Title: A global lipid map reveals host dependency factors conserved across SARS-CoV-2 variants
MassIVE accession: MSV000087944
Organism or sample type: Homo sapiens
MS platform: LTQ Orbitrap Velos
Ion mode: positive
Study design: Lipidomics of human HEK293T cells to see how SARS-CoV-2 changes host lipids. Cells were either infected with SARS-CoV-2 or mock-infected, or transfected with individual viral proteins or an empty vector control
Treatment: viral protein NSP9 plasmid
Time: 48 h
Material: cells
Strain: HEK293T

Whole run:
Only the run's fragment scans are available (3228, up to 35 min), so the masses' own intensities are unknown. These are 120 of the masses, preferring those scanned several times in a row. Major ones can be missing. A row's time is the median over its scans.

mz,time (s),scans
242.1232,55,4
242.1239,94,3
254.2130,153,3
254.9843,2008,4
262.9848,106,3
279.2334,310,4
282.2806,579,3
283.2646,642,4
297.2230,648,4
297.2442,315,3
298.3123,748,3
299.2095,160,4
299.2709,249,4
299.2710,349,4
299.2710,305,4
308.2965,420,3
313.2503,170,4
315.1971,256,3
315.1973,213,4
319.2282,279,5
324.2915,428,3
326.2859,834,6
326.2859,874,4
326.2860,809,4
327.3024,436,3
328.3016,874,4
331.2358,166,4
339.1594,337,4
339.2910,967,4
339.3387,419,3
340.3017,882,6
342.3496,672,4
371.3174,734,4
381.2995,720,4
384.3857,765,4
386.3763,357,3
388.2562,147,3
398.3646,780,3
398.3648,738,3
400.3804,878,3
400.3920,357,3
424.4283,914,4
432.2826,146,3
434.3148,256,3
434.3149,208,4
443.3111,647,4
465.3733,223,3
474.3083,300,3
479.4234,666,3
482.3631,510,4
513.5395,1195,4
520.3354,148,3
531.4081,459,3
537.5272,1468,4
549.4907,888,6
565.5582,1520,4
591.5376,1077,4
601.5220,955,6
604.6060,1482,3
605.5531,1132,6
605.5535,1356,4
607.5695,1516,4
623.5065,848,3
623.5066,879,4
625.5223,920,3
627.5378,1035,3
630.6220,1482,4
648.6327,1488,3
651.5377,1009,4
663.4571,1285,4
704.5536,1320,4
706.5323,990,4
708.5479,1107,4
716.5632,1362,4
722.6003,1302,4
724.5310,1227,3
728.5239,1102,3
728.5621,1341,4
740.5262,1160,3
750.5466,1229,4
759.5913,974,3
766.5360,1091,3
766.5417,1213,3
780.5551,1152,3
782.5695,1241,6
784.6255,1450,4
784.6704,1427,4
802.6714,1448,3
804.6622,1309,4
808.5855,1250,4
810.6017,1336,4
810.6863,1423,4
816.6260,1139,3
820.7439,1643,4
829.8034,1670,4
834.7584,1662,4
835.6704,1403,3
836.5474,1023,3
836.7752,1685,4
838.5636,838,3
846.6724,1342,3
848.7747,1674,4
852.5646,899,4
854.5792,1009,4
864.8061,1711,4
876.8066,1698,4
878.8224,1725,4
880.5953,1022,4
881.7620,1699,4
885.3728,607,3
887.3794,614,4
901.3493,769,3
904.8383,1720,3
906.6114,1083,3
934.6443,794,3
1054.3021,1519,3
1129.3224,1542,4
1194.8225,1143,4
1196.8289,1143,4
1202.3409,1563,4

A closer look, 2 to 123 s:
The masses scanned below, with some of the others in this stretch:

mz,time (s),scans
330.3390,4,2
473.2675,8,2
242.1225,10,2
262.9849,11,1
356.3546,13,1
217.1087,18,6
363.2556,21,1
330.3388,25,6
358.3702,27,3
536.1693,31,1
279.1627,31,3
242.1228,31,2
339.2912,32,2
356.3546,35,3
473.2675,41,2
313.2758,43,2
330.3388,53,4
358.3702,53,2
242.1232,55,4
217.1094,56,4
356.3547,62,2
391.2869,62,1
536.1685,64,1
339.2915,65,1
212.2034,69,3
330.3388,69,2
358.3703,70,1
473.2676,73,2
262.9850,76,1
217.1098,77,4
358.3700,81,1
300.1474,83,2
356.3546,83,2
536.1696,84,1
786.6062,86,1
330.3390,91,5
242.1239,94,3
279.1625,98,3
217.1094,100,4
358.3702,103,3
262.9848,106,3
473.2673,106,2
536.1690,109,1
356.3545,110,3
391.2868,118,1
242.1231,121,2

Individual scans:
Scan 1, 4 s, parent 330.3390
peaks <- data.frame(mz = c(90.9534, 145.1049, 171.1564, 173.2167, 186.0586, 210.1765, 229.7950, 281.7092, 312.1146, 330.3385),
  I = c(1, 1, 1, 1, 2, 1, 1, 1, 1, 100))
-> Ion formula C20H44NO2+; adduct and structure open. This scan alone may not settle the call.

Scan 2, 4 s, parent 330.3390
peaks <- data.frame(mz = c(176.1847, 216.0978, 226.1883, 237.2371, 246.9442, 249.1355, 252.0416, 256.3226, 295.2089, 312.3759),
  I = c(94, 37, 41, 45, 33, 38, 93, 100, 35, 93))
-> Best ion formula, uncertain: C20H44NO2+. This scan alone may not settle the call. Much of the strong signal is not assigned to this ion.

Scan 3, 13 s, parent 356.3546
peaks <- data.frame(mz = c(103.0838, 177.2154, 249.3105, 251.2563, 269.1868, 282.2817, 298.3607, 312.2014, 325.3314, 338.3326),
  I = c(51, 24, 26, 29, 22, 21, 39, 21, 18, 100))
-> Best ion formula, uncertain: C22H46NO2+. Much of the strong signal is not assigned to this ion.

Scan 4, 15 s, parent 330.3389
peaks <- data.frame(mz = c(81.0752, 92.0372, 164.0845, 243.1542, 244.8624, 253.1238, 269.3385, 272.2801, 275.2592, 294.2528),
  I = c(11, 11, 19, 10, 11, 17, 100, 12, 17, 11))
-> Best ion formula, uncertain: C20H44NO2+. This scan alone may not settle the call. Much of the strong signal is not assigned to this ion.

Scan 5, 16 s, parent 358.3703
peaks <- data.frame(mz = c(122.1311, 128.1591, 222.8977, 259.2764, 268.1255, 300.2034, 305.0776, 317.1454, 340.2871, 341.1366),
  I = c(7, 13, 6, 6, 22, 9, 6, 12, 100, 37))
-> Best ion formula, uncertain: C22H48NO2+. This scan alone may not settle the call. Much of the strong signal is not assigned to this ion.

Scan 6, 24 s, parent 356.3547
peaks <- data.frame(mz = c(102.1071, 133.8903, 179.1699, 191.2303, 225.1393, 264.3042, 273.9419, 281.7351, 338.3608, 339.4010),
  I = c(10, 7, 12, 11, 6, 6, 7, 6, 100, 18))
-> Best ion formula, uncertain: C22H46NO2+. Much of the strong signal is not assigned to this ion.

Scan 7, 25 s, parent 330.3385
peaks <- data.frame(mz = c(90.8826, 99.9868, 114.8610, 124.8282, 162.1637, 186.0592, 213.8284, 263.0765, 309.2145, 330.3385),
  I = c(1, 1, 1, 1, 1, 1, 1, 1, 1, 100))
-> Best ion formula, uncertain: C20H44NO2+.

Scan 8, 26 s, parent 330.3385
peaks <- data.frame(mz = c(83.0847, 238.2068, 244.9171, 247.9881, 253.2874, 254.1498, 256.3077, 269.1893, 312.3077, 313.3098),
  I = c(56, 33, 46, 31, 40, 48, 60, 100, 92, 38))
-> Ion formula C20H44NO2+; adduct and structure open. Much of the strong signal is not assigned to this ion.

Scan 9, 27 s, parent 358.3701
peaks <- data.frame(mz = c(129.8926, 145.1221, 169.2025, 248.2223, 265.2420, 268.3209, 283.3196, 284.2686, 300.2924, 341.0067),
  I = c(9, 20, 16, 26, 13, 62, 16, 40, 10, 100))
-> Best ion formula, uncertain: C22H48NO2+. Much of the strong signal is not assigned to this ion.

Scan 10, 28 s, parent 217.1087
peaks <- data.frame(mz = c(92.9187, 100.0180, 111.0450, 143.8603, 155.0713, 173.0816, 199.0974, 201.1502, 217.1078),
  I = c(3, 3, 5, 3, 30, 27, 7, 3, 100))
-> Losses from the precursor: H2O to 199.0974. Formula candidates: C10H17O5+, score 0.87. Top candidate: [M+H]+ of C10H16O5. Under C10H17O5+: assigned ions: 199.0974 C10H15O4+, 173.0816 C8H13O4+, 155.0713 C8H11O3+, 111.0450 C6H7O2+. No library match.

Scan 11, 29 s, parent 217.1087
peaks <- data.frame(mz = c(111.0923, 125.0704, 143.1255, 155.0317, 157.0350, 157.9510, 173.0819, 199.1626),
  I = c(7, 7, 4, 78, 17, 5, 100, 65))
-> Low-mass fragments fit 173.0819 C8H13O4+. No confident formula. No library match.

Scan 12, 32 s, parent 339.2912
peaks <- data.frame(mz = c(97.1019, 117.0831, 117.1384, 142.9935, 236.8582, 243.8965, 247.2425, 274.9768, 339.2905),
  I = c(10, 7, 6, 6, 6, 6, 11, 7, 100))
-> Ion C21H39O3+, likely [M+H]+ of C21H38O3; structure open.

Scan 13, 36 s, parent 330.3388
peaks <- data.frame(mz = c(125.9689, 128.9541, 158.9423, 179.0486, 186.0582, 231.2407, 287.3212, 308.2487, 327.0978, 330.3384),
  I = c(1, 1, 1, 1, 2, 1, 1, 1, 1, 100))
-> Best ion formula, uncertain: C20H44NO2+.

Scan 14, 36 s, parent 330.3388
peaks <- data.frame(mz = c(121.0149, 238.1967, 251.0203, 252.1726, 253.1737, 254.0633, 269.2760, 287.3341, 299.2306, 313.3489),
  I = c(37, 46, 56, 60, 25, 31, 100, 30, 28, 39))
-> Best ion formula, uncertain: C20H44NO2+. Much of the strong signal is not assigned to this ion.

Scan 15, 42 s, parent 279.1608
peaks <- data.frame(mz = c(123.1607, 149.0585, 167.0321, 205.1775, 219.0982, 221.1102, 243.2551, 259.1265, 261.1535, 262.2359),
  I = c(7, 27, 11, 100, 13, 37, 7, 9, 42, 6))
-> Best ion formula, uncertain: C16H23O4+. This spectrum alone may not be enough to confirm it. Much of the strong signal is not assigned to this ion.

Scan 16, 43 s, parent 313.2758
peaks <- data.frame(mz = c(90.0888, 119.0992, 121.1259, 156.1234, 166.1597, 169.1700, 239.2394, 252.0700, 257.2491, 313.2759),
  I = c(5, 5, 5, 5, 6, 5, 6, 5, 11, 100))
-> Ion formula C19H37O3+; adduct and structure open.

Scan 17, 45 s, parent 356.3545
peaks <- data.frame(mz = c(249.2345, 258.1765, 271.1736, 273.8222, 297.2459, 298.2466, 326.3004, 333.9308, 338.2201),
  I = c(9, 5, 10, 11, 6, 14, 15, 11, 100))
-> Best ion formula, uncertain: C22H46NO2+. Much of the strong signal is not assigned to this ion.

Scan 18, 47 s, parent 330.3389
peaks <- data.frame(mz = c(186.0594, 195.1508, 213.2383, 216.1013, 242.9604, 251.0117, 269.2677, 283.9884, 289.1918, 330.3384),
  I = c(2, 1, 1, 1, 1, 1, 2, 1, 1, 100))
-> Best ion formula, uncertain: C20H44NO2+. This scan alone may not settle the call.

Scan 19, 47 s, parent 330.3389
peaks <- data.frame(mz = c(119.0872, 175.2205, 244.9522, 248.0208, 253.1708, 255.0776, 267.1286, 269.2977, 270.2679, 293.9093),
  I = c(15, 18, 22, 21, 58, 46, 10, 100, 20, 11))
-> Best ion formula, uncertain: C20H44NO2+. This scan alone may not settle the call. Much of the strong signal is not assigned to this ion.

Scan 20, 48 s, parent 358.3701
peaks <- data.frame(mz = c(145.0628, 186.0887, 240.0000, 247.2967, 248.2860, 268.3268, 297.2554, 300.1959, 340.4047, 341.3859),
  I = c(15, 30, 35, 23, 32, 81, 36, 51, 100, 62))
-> Best ion formula, uncertain: C22H48NO2+. This scan alone may not settle the call. Much of the strong signal is not assigned to this ion.

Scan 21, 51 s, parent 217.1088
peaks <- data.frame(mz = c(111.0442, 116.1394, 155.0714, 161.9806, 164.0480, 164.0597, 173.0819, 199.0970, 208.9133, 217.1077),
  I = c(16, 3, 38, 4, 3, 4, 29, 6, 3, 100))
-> Formula candidates: C10H17O5+, score 0.78. Top candidate: [M+H]+ of C10H16O5. Under C10H17O5+: assigned product ions: 199.0970 C10H15O4+, 173.0819 C8H13O4+, 155.0714 C8H11O3+, 111.0442 C6H7O2+. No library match.

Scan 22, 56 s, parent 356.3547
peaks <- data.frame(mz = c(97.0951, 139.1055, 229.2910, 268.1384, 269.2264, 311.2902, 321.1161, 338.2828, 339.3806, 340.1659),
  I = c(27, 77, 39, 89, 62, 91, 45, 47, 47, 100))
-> Best ion formula, uncertain: C22H46NO2+. Much of the strong signal is not assigned to this ion.

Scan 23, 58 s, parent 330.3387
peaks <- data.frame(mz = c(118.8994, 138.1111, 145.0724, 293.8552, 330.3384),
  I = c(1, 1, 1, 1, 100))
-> Best ion formula, uncertain: C20H44NO2+.

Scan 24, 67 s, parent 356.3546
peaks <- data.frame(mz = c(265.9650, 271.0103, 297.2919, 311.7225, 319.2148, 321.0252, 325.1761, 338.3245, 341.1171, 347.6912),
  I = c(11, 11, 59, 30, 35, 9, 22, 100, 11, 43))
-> Best ion formula, uncertain: C22H46NO2+. Much of the strong signal is not assigned to this ion.

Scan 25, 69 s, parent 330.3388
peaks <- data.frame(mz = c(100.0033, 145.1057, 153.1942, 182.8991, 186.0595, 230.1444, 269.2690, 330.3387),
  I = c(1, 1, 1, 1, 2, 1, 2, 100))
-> Best ion formula, uncertain: C20H44NO2+. This scan alone may not settle the call.

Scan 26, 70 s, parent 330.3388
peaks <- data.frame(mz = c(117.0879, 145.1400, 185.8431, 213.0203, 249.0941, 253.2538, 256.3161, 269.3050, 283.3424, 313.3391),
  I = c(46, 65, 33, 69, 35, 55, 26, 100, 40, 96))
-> Best ion formula, uncertain: C20H44NO2+. Much of the strong signal is not assigned to this ion.

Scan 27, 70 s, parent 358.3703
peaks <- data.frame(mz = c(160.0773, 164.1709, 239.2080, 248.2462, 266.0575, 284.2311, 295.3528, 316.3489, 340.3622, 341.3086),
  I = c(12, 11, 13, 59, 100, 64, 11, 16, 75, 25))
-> Best ion formula, uncertain: C22H48NO2+. Much of the strong signal is not assigned to this ion.

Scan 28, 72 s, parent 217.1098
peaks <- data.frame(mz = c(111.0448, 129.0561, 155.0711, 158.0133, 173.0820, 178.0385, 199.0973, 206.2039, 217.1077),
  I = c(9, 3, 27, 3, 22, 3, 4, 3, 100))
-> Low-mass fragments fit 173.0820 C8H13O4+, 155.0711 C8H11O3+, 111.0448 C6H7O2+. No confident formula. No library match.

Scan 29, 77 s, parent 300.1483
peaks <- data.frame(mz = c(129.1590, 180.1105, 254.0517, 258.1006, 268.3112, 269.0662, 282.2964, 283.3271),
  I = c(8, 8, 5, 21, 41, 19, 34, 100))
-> Best ion formula, uncertain: C14H23ClN3O2+. This scan alone may not settle the call. Much of the strong signal is not assigned to this ion.

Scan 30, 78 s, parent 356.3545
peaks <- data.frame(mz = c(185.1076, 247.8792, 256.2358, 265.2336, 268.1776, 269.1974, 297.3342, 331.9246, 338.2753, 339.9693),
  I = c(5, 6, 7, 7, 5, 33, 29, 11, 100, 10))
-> Best ion formula, uncertain: C22H46NO2+. Much of the strong signal is not assigned to this ion.

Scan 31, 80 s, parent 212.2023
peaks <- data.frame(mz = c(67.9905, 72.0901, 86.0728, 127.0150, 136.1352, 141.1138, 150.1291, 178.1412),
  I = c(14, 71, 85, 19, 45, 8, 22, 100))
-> Ion C13H26NO+, likely [M+H]+ of C13H25NO; structure open. Much of the strong signal is not assigned to this ion.

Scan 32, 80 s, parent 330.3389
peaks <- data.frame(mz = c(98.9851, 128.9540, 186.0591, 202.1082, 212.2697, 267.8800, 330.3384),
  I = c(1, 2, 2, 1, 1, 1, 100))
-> Best ion formula, uncertain: C20H44NO2+.

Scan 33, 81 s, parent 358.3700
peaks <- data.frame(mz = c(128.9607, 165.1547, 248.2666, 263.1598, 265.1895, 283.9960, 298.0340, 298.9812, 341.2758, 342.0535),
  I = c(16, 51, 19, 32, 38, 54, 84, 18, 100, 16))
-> Best ion formula, uncertain: C22H48NO2+. Much of the strong signal is not assigned to this ion.

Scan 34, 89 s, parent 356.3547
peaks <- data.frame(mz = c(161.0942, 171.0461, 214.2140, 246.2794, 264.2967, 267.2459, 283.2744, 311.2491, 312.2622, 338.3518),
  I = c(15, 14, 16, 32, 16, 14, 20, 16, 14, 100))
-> Best ion formula, uncertain: C22H46NO2+. Much of the strong signal is not assigned to this ion.

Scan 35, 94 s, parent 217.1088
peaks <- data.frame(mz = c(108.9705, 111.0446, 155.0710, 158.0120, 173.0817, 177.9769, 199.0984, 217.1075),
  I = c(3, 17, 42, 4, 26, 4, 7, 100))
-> Losses from the precursor: H2O to 199.0984. Formula candidates: C10H17O5+, score 0.80. Top candidate: [M+H]+ of C10H16O5. Under C10H17O5+: fragments: 199.0984 C10H15O4+, 173.0817 C8H13O4+, 155.0710 C8H11O3+, 111.0446 C6H7O2+. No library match.

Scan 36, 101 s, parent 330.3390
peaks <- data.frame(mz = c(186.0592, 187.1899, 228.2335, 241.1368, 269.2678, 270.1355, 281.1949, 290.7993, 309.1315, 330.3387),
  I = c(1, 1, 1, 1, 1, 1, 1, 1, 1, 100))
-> Best ion formula, uncertain: C20H44NO2+. This scan alone may not settle the call.

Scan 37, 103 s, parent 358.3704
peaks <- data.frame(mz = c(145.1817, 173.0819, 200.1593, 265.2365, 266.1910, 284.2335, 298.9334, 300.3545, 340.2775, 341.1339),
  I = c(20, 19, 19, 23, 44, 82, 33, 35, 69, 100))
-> Best ion formula, uncertain: C22H48NO2+. This scan alone may not settle the call. Much of the strong signal is not assigned to this ion.

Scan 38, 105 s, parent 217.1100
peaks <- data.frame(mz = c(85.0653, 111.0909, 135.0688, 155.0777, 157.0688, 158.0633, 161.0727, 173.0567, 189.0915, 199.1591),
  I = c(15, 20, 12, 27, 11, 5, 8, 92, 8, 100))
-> Low-mass fragments fit 85.0653 C5H9O+. No confident formula. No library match.

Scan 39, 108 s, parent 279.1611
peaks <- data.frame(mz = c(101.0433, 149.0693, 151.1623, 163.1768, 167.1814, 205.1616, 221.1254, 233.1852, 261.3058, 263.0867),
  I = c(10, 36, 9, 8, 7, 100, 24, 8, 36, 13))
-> Best ion formula, uncertain: C16H23O4+. This scan alone may not settle the call. Much of the strong signal is not assigned to this ion.

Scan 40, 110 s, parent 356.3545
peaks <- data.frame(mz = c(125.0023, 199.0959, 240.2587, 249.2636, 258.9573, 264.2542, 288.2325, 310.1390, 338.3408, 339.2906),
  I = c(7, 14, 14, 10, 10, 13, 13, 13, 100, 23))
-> Best ion formula, uncertain: C22H46NO2+.

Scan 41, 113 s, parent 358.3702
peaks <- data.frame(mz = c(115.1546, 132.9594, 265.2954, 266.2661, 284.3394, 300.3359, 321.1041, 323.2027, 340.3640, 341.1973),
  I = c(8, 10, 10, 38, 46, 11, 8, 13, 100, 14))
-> Best ion formula, uncertain: C22H48NO2+. This scan alone may not settle the call. Much of the strong signal is not assigned to this ion.

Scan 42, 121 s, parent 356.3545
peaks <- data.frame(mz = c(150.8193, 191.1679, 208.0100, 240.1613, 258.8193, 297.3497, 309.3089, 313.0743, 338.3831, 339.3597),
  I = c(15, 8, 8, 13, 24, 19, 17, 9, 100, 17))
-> Best ion formula, uncertain: C22H46NO2+. Much of the strong signal is not assigned to this ion.

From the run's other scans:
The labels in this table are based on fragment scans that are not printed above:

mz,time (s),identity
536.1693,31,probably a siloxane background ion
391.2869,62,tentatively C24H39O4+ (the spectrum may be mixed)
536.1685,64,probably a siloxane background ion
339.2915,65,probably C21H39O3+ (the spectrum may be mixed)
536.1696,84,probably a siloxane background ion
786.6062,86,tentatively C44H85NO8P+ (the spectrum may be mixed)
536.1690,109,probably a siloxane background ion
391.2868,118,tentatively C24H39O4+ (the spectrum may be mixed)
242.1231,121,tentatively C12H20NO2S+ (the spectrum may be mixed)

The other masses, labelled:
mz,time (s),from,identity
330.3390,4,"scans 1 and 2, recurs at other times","probably C20H44NO2+ (perhaps background, or a peak's tail)"
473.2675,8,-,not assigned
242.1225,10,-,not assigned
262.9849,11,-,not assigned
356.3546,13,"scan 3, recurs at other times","tentatively C22H46NO2+ (the spectrum may be mixed) (perhaps background, or a peak's tail)"
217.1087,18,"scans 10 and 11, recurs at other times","not assigned (perhaps background, or a peak's tail)"
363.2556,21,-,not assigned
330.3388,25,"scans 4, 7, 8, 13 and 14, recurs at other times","tentatively C20H44NO2+ (the spectrum may be mixed) (perhaps background, or a peak's tail)"
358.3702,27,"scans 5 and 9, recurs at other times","tentatively C22H48NO2+ (the spectrum may be mixed) (perhaps background, or a peak's tail)"
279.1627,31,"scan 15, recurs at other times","tentatively C16H23O4+ (the spectrum may be mixed) (perhaps background, or a peak's tail)"
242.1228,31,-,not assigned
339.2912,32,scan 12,probably C21H38O3 [M+H]+
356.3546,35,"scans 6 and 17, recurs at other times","tentatively C22H46NO2+ (the spectrum may be mixed) (perhaps background, or a peak's tail)"
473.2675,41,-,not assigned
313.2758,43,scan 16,probably C19H37O3+
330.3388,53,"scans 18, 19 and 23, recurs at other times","tentatively C20H44NO2+ (perhaps background, or a peak's tail)"
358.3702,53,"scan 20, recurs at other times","tentatively C22H48NO2+ (the spectrum may be mixed) (perhaps background, or a peak's tail)"
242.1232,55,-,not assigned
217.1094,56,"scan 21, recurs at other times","not assigned (perhaps background, or a peak's tail)"
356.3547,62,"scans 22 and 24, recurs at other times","tentatively C22H46NO2+ (the spectrum may be mixed) (perhaps background, or a peak's tail)"
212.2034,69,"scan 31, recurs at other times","probably C13H25NO [M+H]+ (the spectrum may be mixed) (perhaps background, or a peak's tail)"
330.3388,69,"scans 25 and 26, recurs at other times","tentatively C20H44NO2+ (perhaps background, or a peak's tail)"
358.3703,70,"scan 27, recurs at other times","tentatively C22H48NO2+ (the spectrum may be mixed) (perhaps background, or a peak's tail)"
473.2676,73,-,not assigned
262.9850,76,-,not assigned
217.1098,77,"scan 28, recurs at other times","not assigned (perhaps background, or a peak's tail)"
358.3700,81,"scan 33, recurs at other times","tentatively C22H48NO2+ (the spectrum may be mixed) (perhaps background, or a peak's tail)"
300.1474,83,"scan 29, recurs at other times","tentatively C14H23ClN3O2+ (the spectrum may be mixed) (perhaps background, or a peak's tail)"
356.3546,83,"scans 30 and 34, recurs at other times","tentatively C22H46NO2+ (the spectrum may be mixed) (perhaps background, or a peak's tail)"
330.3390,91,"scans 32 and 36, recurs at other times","tentatively C20H44NO2+ (perhaps background, or a peak's tail)"
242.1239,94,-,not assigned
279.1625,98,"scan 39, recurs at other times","tentatively C16H23O4+ (the spectrum may be mixed) (perhaps background, or a peak's tail)"
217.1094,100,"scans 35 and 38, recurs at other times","not assigned (perhaps background, or a peak's tail)"
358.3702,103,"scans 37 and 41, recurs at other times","tentatively C22H48NO2+ (the spectrum may be mixed) (perhaps background, or a peak's tail)"
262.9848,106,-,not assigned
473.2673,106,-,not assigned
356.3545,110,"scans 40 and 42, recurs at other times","tentatively C22H46NO2+ (perhaps background, or a peak's tail)"